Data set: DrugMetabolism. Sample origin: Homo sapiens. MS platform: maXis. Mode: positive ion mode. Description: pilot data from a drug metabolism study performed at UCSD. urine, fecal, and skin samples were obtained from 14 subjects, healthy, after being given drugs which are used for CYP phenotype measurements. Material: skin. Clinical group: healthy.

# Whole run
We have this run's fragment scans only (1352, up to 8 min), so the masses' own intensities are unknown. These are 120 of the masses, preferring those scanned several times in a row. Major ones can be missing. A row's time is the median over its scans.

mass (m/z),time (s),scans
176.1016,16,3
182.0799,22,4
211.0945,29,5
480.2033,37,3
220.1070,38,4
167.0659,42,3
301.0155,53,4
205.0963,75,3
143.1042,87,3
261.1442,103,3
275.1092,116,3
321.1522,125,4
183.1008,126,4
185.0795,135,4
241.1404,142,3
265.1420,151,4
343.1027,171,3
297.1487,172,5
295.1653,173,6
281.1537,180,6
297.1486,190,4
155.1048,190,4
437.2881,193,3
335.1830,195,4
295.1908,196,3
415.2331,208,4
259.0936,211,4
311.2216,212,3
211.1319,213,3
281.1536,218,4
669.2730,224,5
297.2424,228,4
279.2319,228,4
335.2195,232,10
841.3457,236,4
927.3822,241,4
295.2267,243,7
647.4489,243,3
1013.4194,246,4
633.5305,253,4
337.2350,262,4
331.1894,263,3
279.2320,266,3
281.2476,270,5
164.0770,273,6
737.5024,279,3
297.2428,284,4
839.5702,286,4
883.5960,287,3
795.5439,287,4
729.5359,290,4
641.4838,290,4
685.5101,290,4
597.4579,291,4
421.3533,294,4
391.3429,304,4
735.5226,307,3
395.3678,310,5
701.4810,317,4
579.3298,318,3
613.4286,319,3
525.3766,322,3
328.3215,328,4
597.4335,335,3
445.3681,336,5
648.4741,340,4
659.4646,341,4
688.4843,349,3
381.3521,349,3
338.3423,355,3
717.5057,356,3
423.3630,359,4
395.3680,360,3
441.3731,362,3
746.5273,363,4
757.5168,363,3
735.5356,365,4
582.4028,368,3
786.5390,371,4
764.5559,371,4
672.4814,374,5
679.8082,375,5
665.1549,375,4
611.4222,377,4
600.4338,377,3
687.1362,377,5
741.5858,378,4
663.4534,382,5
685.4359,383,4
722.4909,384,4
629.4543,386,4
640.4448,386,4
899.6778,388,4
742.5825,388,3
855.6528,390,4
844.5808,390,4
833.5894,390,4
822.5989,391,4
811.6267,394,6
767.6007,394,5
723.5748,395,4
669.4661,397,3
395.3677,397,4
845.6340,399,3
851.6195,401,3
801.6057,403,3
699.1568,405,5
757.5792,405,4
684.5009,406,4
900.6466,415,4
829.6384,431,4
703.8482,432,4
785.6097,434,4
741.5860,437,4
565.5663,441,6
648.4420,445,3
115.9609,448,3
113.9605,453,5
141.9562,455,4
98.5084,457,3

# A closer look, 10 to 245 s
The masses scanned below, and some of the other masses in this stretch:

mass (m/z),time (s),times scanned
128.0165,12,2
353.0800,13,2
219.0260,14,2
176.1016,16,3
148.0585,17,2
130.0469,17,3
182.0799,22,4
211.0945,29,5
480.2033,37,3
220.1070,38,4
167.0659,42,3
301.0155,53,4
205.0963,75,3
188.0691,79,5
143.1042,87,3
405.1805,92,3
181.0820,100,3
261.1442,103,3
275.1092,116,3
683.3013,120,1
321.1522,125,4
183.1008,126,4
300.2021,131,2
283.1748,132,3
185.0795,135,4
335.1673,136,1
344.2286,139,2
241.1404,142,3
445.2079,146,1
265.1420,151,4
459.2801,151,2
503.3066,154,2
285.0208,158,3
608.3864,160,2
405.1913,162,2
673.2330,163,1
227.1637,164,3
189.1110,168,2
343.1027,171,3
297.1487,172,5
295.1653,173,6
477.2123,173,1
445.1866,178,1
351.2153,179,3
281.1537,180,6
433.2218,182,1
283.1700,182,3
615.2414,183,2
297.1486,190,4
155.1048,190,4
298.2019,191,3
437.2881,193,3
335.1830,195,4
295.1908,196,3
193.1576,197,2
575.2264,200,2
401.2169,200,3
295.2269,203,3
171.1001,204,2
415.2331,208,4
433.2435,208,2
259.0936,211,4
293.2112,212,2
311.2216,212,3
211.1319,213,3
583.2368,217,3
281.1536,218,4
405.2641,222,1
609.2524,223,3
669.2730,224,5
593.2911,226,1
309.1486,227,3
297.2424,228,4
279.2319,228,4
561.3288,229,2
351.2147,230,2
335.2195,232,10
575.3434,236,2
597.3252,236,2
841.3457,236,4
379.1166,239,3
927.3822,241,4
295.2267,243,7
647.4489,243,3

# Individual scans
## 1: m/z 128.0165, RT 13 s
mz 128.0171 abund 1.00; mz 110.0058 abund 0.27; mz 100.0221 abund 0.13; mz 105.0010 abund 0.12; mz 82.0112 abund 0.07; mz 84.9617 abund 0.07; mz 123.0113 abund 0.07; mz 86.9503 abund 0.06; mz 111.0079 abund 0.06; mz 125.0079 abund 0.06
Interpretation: Likely formula C5H5NOS ([M+H]+, ion C5H6NOS+).

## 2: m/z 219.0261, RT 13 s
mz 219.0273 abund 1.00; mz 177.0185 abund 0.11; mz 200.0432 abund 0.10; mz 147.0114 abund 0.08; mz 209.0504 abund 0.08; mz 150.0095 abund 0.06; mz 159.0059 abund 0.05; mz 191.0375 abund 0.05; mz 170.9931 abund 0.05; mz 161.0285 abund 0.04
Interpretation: Precursor loses C2H4O2 to 159.0059.

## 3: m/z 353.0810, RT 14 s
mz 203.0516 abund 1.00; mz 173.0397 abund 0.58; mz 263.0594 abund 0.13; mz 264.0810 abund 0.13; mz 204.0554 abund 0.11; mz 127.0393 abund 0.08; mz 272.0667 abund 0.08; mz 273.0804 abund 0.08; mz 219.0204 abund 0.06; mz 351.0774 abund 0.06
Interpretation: Candidate ion formulas, none certain: C15H17N2O6S+, score 0.22.

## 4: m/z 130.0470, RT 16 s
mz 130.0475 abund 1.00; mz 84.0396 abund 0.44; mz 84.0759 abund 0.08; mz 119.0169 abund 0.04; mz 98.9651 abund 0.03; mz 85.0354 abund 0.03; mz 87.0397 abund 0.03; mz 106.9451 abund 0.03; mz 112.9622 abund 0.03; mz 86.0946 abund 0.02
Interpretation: The ion is C3H9NNaO3+. This scan alone may not settle the call.

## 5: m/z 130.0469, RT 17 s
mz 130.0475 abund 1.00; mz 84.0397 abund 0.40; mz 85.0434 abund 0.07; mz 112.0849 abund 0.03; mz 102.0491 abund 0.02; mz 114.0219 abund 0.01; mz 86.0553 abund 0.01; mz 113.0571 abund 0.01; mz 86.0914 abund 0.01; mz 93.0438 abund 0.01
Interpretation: The ion is C3H9NNaO3+. This scan alone may not settle the call.

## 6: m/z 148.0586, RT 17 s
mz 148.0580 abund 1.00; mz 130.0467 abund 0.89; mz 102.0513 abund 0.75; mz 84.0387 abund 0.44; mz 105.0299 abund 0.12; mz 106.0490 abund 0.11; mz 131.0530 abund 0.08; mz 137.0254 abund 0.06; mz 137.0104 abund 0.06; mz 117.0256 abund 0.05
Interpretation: The ion is C5H10NO4+. This scan alone may not settle the call.

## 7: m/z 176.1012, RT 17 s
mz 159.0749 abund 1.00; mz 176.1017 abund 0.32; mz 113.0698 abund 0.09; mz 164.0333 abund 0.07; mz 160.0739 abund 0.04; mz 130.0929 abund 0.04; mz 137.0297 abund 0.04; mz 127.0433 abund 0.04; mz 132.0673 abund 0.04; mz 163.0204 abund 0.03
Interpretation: [M+H]+ of C6H13N3O3, probably Citrulline, NC(=O)NCCCC(N)C(=O)O. This scan alone may not settle the call.
Ranked candidates for C6H13N3O3 [M+H]+:
- Citrulline, NC(=O)NCCCC(N)C(=O)O (82%)
- not listed (18%)
Annotated peaks:
- 113.0698 C5H9N2O+ (loss of CH5NO2)
- 159.0749 C6H11N2O3+ (loss of NH3)
- 176.1017 C6H14N3O3+ precursor

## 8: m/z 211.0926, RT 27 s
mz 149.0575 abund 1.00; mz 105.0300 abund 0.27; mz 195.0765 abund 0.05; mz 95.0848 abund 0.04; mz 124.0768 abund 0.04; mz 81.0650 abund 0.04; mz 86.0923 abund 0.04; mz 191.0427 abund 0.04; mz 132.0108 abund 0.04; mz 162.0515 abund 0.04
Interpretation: Tentative composition C9H16NaO4+. This scan alone may not settle the call.
Annotated peaks:
- 95.0848 C7H11+
- 105.0300 C5H6NaO+

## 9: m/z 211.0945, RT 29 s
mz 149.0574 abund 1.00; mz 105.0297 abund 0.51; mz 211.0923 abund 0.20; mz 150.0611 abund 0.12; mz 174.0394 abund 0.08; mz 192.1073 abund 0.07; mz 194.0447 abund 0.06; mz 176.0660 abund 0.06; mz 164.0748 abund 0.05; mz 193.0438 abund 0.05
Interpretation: [M+H]+ of C11H14O4, probably 2-(2-Hydroxyethoxy)ethyl benzoate, O=C(OCCOCCO)c1ccccc1. This scan alone may not settle the call.
Ranked candidates for C11H14O4 [M+H]+:
- 2-(2-Hydroxyethoxy)ethyl benzoate, O=C(OCCOCCO)c1ccccc1 (76%)
- not listed (24%)
Annotated peaks:
- 149.0574 C9H9O2+ (piece *CCOC(=O)c1ccccc1)

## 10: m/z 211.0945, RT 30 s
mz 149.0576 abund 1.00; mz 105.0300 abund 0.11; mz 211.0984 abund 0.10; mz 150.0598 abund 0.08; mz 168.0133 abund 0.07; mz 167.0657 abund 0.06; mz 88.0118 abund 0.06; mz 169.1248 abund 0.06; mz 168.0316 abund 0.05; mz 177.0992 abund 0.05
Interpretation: [M+H]+ of C11H14O4, probably 2-(2-Hydroxyethoxy)ethyl benzoate, O=C(OCCOCCO)c1ccccc1. Class: Benzene and substituted derivatives. This scan alone may not settle the call.
Ranked candidates for C11H14O4 [M+H]+:
- 2-(2-Hydroxyethoxy)ethyl benzoate, O=C(OCCOCCO)c1ccccc1 (75%)
- not listed (25%)
Annotated peaks:
- 149.0576 C9H9O2+ (piece *CCOC(=O)c1ccccc1)

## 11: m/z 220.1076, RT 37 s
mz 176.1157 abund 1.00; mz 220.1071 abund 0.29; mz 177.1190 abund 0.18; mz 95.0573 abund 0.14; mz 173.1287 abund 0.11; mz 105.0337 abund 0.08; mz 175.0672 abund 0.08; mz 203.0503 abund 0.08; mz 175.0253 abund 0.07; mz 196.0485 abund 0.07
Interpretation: Tentative composition C11H14N3O2+. The call may need more than this one scan.
Annotated peaks:
- 105.0337 C7H5O+
- 176.1157 C10H14N3+ (loss of CO2)
- 220.1071 C11H14N3O2+ precursor

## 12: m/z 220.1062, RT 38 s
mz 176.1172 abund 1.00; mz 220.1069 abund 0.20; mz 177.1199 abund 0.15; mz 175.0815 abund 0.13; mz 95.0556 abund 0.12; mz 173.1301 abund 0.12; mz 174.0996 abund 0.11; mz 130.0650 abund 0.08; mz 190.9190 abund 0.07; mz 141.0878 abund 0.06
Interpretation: Candidate ion formulas, none certain: C11H14N3O2+, score 0.13. Precursor loses CO2 to 176.1172, CH2O2 to 174.0996. Fragments with one fitting formula: 130.0650 C9H8N+.

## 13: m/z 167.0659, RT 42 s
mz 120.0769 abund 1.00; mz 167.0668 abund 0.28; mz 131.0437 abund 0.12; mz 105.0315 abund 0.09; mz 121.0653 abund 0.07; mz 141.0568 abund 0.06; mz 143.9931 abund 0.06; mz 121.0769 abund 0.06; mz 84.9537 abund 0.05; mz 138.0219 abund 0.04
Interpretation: Tentative composition C4H11N2O5+. Another ion of the same compound would help confirm this. Much of the strong signal is not assigned to this ion.

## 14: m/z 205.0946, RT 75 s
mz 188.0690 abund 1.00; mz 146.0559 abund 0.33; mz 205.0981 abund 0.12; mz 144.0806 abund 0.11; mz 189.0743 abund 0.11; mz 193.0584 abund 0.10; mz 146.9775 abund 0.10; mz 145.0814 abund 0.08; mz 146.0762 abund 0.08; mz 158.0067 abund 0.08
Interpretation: [M+H]+ of C11H12N2O2, probably Tryptophan, NC(Cc1c[nH]c2ccccc12)C(=O)O. This scan alone may not settle the call.
Ranked candidates for C11H12N2O2 [M+H]+:
- Tryptophan, NC(Cc1c[nH]c2ccccc12)C(=O)O (79%)
- not listed (21%)
Annotated peaks:
- 144.0806 C10H10N+ (loss of CH3NO2)
- 188.0690 C11H10NO2+ (loss of NH3)
- 205.0981 C11H13N2O2+ precursor

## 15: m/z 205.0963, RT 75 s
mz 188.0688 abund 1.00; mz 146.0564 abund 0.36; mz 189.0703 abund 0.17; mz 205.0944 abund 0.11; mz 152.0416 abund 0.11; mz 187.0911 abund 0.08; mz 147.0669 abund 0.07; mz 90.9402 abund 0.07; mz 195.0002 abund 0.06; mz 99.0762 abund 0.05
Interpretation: [M+H]+ of C11H12N2O2, probably Tryptophan, NC(Cc1c[nH]c2ccccc12)C(=O)O. This scan alone may not settle the call.
Ranked candidates for C11H12N2O2 [M+H]+:
- Tryptophan, NC(Cc1c[nH]c2ccccc12)C(=O)O (71%)
- not listed (29%)
Annotated peaks:
- 188.0688 C11H10NO2+ (loss of NH3)
- 205.0944 C11H13N2O2+ precursor

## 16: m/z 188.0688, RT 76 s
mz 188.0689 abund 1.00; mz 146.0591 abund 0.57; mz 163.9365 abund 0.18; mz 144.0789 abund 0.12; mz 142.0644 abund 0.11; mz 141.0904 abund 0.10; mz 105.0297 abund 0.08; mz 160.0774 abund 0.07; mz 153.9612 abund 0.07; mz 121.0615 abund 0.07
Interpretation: Elutes with scan 14, and together they fit one molecule, C11H12N2O2, as [M+H]+ there and [M+H-NH3]+ here. So this ion is probably C11H10NO2+.
Annotated peaks:
- 142.0644 C10H8N+ (loss of CH2O2)
- 144.0789 C10H10N+ (loss of CO2)
- 146.0591 C9H8NO+ (loss of C2H2O)
- 188.0689 C11H10NO2+ precursor

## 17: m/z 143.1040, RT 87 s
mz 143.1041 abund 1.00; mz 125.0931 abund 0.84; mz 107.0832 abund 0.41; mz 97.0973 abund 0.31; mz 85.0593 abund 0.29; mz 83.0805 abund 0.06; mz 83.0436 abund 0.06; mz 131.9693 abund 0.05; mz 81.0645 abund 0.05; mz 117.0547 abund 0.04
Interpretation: Tentative composition C6H16NaO2+. Another ion of the same compound would help confirm this.
Annotated peaks:
- 125.0931 C6H14NaO+ (loss of H2O)
- 143.1041 C6H16NaO2+ precursor

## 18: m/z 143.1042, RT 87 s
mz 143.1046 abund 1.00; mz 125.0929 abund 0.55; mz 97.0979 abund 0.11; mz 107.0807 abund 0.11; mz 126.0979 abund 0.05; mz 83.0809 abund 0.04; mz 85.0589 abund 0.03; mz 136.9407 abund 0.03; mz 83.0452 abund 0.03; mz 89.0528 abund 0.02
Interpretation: Tentative composition C6H16NaO2+. Another ion of the same compound would help confirm this.
Annotated peaks:
- 83.0452 C3H8NaO+ (loss of C3H8O)
- 125.0929 C6H14NaO+ (loss of H2O)
- 143.1046 C6H16NaO2+ precursor

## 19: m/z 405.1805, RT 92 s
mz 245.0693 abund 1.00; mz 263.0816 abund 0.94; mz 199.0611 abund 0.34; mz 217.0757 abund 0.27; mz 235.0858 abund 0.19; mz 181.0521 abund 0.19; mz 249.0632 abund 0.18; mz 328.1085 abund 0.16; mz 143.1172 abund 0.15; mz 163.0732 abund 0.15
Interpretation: Tentative composition C24H25N2O4+. This scan alone may not settle the call.
Annotated peaks:
- 143.1172 C7H15N2O+
- 163.0732 C10H11O2+
- 217.0757 C15H9N2+
- 235.0858 C15H11N2O+
- 245.0693 C16H9N2O+
- 249.0632 C15H9N2O2+

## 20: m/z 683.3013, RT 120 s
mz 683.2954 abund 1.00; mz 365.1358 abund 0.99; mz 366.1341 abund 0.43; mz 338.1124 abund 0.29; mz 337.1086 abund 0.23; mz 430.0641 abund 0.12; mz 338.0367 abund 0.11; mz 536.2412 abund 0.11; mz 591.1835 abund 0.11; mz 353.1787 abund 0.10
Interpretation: Candidate ion formulas, none certain: C32H47N2O14+, score 0.19.

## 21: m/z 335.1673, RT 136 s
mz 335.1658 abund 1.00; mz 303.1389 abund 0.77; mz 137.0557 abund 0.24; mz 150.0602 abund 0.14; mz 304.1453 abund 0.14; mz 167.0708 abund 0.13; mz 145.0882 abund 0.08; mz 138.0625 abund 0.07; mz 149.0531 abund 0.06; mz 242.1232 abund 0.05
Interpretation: Precursor loses CH4O to 303.1389.

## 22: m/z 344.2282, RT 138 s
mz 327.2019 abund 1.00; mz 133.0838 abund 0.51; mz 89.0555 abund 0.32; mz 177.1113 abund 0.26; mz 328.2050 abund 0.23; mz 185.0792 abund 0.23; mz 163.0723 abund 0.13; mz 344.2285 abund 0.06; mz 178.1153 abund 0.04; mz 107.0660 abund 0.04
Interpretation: [M+NH4]+ of C14H30O8: heptaethylene glycol, OCCOCCOCCOCCOCCOCCOCCO.
Ranked candidates for C14H30O8 [M+NH4]+:
- heptaethylene glycol, OCCOCCOCCOCCOCCOCCOCCO (95%)
- not listed (5%)
Annotated peaks:
- 133.0838 C6H13O3+ (piece *CCOCCOCCO)
- 177.1113 C8H17O4+ (piece *CCOCCOCCOCCO)
- 185.0792 C9H13O4+
- 327.2019 C14H31O8+ (loss of NH3)
- 344.2285 C14H34NO8+ precursor

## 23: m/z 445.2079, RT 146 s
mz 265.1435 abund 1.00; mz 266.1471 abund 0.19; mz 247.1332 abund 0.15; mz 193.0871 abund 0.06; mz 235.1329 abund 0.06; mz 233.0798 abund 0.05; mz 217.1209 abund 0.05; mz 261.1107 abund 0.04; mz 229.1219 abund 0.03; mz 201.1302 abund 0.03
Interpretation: C21H32O10, [M+H]+: CC(C=CC1(O)C2(C)COC1(C)CC(OC1OC(CO)C(O)C(O)C1O)C2)=CC(=O)O or an isomer (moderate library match).
Annotated peaks:
- 193.0871 C11H13O3+
- 217.1209 C14H17O2+
- 229.1219 C15H17O2+
- 235.1329 C14H19O3+
- 247.1332 C15H19O3+
- 265.1435 C15H21O4+

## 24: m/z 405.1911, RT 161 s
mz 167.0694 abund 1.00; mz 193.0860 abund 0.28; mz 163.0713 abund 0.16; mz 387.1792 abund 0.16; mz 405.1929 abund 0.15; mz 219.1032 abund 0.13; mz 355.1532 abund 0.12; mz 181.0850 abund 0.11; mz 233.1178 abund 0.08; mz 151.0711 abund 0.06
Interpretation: The ion is C22H29O7+.
Annotated peaks:
- 167.0694 C9H11O3+
- 181.0850 C10H13O3+
- 193.0860 C11H13O3+
- 233.1178 C14H17O3+
- 355.1532 C21H23O5+
- 387.1792 C22H27O6+ (loss of H2O)
- 405.1929 C22H29O7+ precursor

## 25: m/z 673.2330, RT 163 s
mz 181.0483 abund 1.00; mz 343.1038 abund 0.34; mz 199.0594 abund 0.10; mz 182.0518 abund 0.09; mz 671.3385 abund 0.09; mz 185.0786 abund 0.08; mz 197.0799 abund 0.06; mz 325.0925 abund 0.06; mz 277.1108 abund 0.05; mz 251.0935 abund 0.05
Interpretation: Likely formula C30H40O17 ([M+H]+, ion C30H41O17+). Class: Tannins.
Annotated peaks:
- 181.0483 C9H9O4+
- 185.0786 C9H13O4+
- 197.0799 C10H13O4+
- 199.0594 C9H11O5+
- 325.0925 C15H17O8+
- 343.1038 C15H19O9+

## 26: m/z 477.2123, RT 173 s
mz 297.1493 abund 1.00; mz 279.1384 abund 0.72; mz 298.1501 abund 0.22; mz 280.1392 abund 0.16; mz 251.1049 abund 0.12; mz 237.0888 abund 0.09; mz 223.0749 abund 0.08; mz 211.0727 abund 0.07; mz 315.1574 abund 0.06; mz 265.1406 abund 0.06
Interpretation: Likely formula C25H32O9 ([M+H]+, ion C25H33O9+).
Annotated peaks:
- 211.0727 C14H11O2+
- 223.0749 C15H11O2+
- 237.0888 C16H13O2+
- 251.1049 C17H15O2+
- 265.1406 C15H21O4+
- 279.1384 C19H19O2+
- 297.1493 C19H21O3+
- 315.1574 C19H23O4+

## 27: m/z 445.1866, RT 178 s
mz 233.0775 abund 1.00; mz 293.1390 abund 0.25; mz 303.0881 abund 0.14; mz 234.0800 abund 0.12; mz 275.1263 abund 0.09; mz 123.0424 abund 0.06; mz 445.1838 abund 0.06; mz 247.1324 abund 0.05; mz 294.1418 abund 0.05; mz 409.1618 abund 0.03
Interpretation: Candidate ion formulas, none certain: C25H25N4O4+, score 0.16.

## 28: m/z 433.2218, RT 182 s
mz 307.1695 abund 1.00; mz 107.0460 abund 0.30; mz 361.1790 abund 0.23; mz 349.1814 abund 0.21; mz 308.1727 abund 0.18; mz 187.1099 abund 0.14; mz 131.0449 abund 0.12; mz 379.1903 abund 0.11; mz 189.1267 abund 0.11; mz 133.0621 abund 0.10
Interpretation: Likely formula C24H32O7 ([M+H]+, ion C24H33O7+).
Annotated peaks:
- 187.1099 C13H15O+
- 189.1267 C13H17O+
- 307.1695 C21H23O2+
- 349.1814 C23H25O3+
- 361.1790 C24H25O3+
- 379.1903 C24H27O4+ (loss of 3 H2O)

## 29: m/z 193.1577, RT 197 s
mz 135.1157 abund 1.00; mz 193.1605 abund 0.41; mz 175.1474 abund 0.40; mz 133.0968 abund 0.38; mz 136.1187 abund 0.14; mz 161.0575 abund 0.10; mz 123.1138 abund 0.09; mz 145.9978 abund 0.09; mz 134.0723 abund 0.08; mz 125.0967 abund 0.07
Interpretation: The ion is C13H21O+.
Ranked candidates for C13H20O [M+H]+:
- Ionone, CC(=O)C=CC1C(C)=CCCC1(C)C (44%)
- 1-(3-methyl-6-prop-1-en-2-ylcyclohex-2-en-1-yl)propan-2-one, C=C(C)C1CCC(C)=CC1CC(C)=O (5%)
- not listed (51%)
Annotated peaks:
- 125.0967 C8H13O+ (loss of C5H8)
- 135.1157 C10H15+ (loss of C3H6O)
- 175.1474 C13H19+ (loss of H2O)

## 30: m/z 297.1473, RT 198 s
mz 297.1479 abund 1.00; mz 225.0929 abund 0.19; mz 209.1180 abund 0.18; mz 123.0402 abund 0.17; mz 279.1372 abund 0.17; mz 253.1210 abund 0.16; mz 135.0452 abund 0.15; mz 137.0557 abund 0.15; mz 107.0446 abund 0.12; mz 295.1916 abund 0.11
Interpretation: Tentative composition C19H21O3+. This scan alone may not settle the call.

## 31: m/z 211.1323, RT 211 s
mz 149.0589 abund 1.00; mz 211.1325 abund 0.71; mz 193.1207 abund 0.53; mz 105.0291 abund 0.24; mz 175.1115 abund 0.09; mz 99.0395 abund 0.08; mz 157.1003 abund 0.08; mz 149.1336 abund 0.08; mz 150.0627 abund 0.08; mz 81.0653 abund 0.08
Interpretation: The ion is C12H19O3+.
Annotated peaks:
- 149.0589 C9H9O2+
- 157.1003 C12H13+ (loss of 3 H2O)
- 175.1115 C12H15O+ (loss of 2 H2O)
- 193.1207 C12H17O2+ (loss of H2O)
- 211.1325 C12H19O3+ precursor

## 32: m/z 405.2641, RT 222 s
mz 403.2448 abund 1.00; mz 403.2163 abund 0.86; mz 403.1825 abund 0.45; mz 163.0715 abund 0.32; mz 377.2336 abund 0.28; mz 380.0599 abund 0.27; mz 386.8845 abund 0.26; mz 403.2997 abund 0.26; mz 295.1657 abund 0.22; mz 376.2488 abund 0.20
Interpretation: Precursor loses C2H4 to 377.2336.

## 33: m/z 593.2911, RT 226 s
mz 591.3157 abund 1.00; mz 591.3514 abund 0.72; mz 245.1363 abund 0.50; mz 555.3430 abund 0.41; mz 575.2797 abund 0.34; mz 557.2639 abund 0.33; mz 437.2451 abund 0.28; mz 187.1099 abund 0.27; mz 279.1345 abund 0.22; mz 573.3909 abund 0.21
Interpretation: Precursor loses H2O to 575.2797, 2 H2O to 557.2639.

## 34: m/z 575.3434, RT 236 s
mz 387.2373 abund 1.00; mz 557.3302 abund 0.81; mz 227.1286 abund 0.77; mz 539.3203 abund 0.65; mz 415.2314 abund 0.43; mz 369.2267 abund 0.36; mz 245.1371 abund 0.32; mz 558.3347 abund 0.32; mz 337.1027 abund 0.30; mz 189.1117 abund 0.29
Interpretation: Likely formula C29H50O11 ([M+H]+, ion C29H51O11+).
Annotated peaks:
- 189.1117 C9H17O4+
- 227.1286 C12H19O4+
- 245.1371 C12H21O5+
- 369.2267 C20H33O6+
- 387.2373 C20H35O7+
- 415.2314 C21H35O8+
- 539.3203 C29H47O9+ (loss of 2 H2O)
- 557.3302 C29H49O10+ (loss of H2O)

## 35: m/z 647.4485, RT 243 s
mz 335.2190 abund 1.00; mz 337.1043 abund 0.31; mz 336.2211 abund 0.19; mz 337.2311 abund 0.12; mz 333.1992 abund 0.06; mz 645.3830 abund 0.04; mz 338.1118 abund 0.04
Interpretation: The ion is C36H64NaO8+.
Annotated peaks:
- 333.1992 C18H30NaO4+
- 337.2311 C18H34NaO4+

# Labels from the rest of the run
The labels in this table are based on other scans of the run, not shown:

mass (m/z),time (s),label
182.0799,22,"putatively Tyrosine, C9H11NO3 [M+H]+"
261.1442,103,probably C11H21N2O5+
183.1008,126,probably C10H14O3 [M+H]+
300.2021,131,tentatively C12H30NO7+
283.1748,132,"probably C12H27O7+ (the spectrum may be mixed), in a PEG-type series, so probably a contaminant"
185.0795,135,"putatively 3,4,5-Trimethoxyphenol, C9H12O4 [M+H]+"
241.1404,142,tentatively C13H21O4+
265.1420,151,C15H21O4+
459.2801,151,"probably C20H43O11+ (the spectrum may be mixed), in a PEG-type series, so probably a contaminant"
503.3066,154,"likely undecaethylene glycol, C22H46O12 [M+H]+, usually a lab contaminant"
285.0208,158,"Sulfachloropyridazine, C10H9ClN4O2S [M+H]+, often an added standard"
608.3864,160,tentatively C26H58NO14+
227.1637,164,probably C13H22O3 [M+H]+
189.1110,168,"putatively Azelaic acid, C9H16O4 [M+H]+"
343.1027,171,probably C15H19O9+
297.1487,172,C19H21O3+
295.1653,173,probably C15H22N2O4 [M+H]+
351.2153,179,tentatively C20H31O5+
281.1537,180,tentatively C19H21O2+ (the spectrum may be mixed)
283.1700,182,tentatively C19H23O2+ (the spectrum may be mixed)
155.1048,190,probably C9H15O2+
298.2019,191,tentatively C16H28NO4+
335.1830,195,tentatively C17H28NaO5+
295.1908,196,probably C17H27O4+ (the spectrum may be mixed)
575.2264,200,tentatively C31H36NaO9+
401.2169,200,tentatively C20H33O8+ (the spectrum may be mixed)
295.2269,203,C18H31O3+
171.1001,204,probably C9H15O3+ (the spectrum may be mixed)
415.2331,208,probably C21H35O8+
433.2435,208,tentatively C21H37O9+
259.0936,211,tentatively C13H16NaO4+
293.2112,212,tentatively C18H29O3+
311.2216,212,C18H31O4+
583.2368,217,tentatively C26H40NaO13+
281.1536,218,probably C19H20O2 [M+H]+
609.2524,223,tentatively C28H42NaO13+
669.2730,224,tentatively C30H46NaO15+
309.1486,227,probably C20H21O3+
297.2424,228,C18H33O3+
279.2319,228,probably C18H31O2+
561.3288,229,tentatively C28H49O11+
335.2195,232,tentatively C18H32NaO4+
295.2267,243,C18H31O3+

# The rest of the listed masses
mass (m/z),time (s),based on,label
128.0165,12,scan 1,probably C5H5NOS [M+H]+
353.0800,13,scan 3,unknown
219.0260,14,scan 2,unknown
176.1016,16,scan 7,"likely Citrulline, C6H13N3O3 [M+H]+"
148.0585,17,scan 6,probably C5H10NO4+
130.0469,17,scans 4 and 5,probably C3H9NNaO3+
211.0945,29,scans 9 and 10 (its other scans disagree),"likely 2-(2-Hydroxyethoxy)ethyl benzoate, C11H14O4 [M+H]+, usually a lab contaminant"
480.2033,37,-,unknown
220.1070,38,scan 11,tentatively C11H14N3O2+
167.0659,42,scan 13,tentatively C4H11N2O5+ (the spectrum may be mixed)
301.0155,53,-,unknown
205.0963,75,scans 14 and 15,"likely Tryptophan, C11H12N2O2 [M+H]+"
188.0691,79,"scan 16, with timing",probably [M+H-NH3]+ of the molecule that gives 205.0963 (likely Tryptophan)
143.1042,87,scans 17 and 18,tentatively C6H16NaO2+
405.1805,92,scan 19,tentatively C24H25N2O4+
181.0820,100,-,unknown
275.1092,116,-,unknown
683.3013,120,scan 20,unknown
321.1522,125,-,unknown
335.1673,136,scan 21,unknown
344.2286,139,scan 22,"heptaethylene glycol, C14H30O8 [M+NH4]+, usually a lab contaminant"
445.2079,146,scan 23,"tentatively CC(C=CC1(O)C2(C)COC1(C)CC(OC1OC(CO)C(O)C(O)C1O)C2)=CC(=O)O or an isomer, C21H32O10 [M+H]+"
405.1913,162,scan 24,C22H29O7+
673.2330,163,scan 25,probably C30H40O17 [M+H]+
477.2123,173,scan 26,probably C25H32O9 [M+H]+
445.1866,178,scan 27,unknown
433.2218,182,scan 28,probably C24H32O7 [M+H]+
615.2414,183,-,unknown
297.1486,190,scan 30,tentatively C19H21O3+
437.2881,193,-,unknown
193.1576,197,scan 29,C13H21O+
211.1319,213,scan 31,C12H19O3+
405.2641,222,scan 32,unknown
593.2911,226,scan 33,unknown
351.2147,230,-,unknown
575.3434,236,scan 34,probably C29H50O11 [M+H]+
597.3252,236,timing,probably [M+Na]+ of the molecule that gives 575.3434 (C29H50O11)
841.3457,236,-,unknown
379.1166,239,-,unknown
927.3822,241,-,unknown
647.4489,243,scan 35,C36H64NaO8+

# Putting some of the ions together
- At 75 s, 2 masses probably come from one molecule, likely Tryptophan (C11H12N2O2): 205.0963 [M+H]+ and 188.0691 [M+H-NH3]+.
- At 236 s, 2 masses probably come from one molecule, C29H50O11: 575.3434 [M+H]+ and 597.3252 [M+Na]+.